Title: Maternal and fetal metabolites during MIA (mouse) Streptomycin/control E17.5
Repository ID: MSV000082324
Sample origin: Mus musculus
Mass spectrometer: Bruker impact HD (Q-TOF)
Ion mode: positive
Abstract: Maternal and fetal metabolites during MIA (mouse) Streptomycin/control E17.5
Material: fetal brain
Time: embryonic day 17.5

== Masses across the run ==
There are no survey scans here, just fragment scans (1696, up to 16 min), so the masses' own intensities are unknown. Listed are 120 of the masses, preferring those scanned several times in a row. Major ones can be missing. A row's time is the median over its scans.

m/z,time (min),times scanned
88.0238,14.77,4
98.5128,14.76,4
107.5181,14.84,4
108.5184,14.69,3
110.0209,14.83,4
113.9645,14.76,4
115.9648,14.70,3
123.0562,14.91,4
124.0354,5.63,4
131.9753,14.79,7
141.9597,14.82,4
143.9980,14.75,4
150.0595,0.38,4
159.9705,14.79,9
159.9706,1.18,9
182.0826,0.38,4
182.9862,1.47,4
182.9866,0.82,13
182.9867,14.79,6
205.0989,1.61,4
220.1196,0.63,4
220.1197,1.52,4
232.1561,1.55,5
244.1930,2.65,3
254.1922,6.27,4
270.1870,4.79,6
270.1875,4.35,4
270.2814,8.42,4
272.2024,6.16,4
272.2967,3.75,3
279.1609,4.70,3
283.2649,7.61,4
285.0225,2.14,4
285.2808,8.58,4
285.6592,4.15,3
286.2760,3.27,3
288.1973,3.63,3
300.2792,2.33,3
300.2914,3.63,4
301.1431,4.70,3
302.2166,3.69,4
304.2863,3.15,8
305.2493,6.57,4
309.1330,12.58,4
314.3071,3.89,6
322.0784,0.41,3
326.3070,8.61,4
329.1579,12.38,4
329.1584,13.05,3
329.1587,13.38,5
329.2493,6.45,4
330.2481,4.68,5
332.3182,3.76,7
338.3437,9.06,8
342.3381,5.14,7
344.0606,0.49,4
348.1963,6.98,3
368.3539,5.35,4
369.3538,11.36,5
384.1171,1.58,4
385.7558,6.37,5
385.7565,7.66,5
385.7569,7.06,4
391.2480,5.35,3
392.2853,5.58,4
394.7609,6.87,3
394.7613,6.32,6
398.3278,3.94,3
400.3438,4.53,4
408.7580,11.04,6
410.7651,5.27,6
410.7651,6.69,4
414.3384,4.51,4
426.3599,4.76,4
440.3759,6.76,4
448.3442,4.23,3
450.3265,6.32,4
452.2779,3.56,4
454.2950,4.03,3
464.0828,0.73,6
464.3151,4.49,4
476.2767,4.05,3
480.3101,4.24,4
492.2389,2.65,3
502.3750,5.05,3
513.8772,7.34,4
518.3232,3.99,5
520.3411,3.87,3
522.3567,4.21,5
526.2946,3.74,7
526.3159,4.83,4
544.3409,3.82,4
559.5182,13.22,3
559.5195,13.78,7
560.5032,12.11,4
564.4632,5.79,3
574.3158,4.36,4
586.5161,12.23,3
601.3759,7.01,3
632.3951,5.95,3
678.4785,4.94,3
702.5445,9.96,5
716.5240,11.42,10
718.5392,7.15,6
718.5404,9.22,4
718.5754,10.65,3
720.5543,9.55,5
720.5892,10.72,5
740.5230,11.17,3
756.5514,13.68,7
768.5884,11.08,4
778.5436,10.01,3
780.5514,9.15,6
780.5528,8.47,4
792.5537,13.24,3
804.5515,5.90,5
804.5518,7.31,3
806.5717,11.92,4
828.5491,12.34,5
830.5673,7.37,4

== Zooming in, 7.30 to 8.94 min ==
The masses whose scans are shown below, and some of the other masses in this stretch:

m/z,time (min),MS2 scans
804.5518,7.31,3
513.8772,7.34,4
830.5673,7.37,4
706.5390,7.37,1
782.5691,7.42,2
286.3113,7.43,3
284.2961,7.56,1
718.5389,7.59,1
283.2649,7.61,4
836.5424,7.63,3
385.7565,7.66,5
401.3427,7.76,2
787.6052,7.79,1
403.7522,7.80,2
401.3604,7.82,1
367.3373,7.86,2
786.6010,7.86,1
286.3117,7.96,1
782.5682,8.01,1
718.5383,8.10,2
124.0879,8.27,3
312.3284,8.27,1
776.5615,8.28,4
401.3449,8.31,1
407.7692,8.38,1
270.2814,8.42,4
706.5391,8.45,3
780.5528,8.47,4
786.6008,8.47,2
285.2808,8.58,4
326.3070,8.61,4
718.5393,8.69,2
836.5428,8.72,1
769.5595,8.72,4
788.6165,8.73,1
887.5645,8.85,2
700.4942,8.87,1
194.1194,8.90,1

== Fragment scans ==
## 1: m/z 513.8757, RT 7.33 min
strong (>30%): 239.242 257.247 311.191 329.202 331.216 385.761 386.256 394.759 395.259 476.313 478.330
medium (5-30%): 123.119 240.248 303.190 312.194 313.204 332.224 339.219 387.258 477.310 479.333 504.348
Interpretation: Fragments with one fitting formula: 123.119 C9H15+.

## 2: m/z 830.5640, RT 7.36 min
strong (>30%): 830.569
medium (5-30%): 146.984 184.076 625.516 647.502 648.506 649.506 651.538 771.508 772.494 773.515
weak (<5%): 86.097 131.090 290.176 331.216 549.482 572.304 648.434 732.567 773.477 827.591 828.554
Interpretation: Probably PC 38:5, C46H82NO8P, as [M+Na]+.
Fragment ions:
  86.097 C5H12N+
  648.434 C35H64NNaO6P+
  772.494 C42H72NNaO8P+ (C4H10 lost)
  773.515 C43H75NaO8P+ (C3H7N lost)
  830.569 precursor

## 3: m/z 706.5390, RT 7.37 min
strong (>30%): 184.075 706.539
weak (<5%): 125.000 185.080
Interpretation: Probably PC 30:0, C38H76NO8P, as [M+H]+.
Fragment ions:
  125.000 C2H6O4P+
  706.539 precursor

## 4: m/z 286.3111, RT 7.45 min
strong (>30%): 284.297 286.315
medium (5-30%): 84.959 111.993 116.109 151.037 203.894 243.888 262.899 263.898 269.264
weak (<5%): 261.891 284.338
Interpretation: Ranked ion formulas (unconfirmed): C18H40NO+, score 0.14.

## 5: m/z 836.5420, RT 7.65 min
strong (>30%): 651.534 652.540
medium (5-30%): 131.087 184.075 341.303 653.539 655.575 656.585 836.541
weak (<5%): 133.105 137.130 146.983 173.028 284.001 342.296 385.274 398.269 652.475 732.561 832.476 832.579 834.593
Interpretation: Ion formula C46H79NO10P+; adduct and structure open.

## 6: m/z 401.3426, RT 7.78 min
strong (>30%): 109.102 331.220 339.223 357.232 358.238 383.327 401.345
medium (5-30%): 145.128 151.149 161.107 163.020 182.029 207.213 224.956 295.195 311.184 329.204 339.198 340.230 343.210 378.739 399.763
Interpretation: Tentative composition C27H45O2+. A better scan would help confirm this. Some main peaks are unassigned, so the spectrum may be mixed.

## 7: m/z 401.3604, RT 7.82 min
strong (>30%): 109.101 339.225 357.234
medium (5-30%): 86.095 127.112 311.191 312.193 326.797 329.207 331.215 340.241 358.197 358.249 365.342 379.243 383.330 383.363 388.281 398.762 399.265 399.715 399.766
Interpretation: Mass differences fit 2 H2O to 365.342. Fragments with one fitting formula: 86.095 C5H12N+.

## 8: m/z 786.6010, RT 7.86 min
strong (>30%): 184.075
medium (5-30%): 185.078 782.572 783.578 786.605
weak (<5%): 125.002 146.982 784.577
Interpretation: Ion formula C44H85NO8P+; adduct and structure open. Class: Glycerophospholipids.
Fragment ions:
  125.002 C2H6O4P+
  786.605 precursor

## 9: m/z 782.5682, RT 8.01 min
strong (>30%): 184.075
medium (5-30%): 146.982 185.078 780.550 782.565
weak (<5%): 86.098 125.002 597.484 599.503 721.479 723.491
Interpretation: Tentative composition C44H81NO8P+. Class: Glycerophospholipids.
Fragment ions:
  184.075 C5H15NO4P+

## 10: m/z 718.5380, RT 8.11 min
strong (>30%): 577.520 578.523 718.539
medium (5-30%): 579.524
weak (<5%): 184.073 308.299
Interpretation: PE 34:1, C39H76NO8P, [M+H]+; phosphatidylethanolamine by its class-specific fragments.
Fragment ions:
  577.520 C37H69O4+
  718.539 precursor

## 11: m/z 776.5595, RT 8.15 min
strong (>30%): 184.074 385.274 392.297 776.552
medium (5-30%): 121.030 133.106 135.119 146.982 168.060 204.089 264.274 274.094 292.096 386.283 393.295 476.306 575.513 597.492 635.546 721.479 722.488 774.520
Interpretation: Mass differences fit C2H8NO4P to 635.546. Fragments with one fitting formula: 135.119 C10H15+.

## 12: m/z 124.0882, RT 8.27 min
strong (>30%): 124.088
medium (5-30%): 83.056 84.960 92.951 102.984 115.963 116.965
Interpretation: Tentative composition C6H10N3+. A better scan would help confirm this.

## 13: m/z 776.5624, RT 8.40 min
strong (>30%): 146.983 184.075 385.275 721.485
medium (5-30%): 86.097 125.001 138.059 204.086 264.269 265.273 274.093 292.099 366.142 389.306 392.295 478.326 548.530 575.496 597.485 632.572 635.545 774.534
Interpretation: Tentative composition C45H79NO7P+.
Fragment ions:
  86.097 C5H12N+
  125.001 C2H6O4P+
  146.983 C4H4O4P+
  264.269 C18H34N+
  389.306 C25H41O3+
  635.545 C43H71O3+

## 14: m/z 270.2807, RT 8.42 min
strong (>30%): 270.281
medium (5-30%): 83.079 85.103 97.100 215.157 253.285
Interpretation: Tentative composition C17H36NO+. A better scan would help confirm this.

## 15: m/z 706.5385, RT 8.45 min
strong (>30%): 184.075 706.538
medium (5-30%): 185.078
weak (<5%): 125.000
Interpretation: Level 3: PC 30:0 | C38H76NO8P | [M+H]+.
Fragment ions:
  125.000 C2H6O4P+
  706.538 precursor

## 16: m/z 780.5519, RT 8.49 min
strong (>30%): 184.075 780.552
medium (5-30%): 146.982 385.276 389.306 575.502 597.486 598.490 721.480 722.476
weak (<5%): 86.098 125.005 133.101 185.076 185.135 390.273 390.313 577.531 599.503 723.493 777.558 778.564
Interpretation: Tentative composition C42H80NNaO8P+. Class: Glycerophospholipids.
Fragment ions:
  146.982 C2H5NaO4P+
  721.480 C39H71NaO8P+ (C3H9N lost)
  722.476 C38H70NNaO8P+ (C4H10 lost)
  723.493 C39H73NaO8P+ (C3H7N lost)
  780.552 precursor

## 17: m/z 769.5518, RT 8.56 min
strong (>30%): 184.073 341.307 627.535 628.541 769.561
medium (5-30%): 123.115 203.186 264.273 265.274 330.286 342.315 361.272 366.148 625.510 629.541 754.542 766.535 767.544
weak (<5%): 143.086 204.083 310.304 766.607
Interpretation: Tentative composition C42H78N2O8P+.

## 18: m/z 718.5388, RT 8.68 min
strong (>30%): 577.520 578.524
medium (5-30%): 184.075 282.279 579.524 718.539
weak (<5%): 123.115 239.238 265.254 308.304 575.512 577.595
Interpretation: Ion formula C39H77NO8P+; adduct and structure open. Class: Glycerophospholipids.
Fragment ions:
  282.279 C18H36NO+
  577.520 C37H69O4+
  718.539 precursor

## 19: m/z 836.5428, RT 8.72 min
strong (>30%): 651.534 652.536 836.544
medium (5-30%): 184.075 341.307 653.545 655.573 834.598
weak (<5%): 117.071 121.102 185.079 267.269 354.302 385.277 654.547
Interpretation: Fragments are those of a phosphatidylserine. Mass fits PS 40:6, C46H78NO10P, as [M+H]+.
Fragment ions:
  341.307 C21H41O3+
  655.573 C43H75O4+
  836.544 precursor

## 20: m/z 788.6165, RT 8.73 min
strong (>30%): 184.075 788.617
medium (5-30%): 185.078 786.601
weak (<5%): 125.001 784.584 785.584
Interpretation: Level 3: PC 36:1 | C44H86NO8P | [M+H]+. Only the total of carbons and double bonds is known.

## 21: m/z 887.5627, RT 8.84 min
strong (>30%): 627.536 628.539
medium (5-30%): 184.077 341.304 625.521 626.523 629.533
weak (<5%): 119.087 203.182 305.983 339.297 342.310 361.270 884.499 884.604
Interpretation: Tentatively the lipid PI 38:4 (C47H83O13P, [M+H]+).
Fragment ions:
  341.304 C21H41O3+

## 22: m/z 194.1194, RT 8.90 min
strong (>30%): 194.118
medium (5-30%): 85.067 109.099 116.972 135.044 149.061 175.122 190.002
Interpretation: Tentative composition C11H16NO2+. A better scan would help confirm this.

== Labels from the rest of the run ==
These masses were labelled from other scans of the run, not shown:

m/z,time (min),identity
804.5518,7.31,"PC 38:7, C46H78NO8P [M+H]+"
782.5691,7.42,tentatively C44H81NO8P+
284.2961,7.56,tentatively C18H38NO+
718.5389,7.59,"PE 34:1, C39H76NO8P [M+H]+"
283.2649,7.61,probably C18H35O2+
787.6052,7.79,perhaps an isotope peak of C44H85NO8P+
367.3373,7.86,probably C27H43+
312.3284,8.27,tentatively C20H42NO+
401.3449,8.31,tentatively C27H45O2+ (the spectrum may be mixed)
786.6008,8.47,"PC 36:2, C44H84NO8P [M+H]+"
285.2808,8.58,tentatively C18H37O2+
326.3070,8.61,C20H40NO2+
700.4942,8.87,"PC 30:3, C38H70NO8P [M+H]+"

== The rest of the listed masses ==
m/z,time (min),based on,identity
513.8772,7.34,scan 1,not assigned
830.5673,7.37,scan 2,"likely PC 38:5, C46H82NO8P [M+Na]+"
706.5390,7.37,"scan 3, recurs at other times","likely PC 30:0, C38H76NO8P [M+H]+ (perhaps background, or a peak's tail)"
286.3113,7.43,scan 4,not assigned
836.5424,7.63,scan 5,probably C46H79NO10P+
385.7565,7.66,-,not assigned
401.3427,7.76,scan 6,tentatively C27H45O2+ (the spectrum may be mixed)
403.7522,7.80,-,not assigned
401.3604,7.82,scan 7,not assigned
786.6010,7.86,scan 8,C44H85NO8P+
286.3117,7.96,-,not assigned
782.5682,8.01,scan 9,tentatively C44H81NO8P+
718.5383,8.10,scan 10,"PE 34:1, C39H76NO8P [M+H]+"
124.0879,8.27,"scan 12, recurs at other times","tentatively C6H10N3+ (perhaps background, or a peak's tail)"
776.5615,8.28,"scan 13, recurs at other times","tentatively C45H79NO7P+ (perhaps background, or a peak's tail)"
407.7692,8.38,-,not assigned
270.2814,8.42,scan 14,tentatively C17H36NO+
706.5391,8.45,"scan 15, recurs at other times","PC 30:0, C38H76NO8P [M+H]+ (perhaps background, or a peak's tail)"
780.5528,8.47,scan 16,tentatively C42H80NNaO8P+
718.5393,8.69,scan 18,C39H77NO8P+
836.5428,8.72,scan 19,"PS 40:6, C46H78NO10P [M+H]+"
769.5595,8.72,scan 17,tentatively C42H78N2O8P+
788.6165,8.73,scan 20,"PC 36:1, C44H86NO8P [M+H]+"
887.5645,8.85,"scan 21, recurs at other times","tentatively PI 38:4, C47H83O13P [M+H]+ (perhaps background, or a peak's tail)"
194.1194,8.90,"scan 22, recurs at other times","tentatively C11H16NO2+ (perhaps background, or a peak's tail)"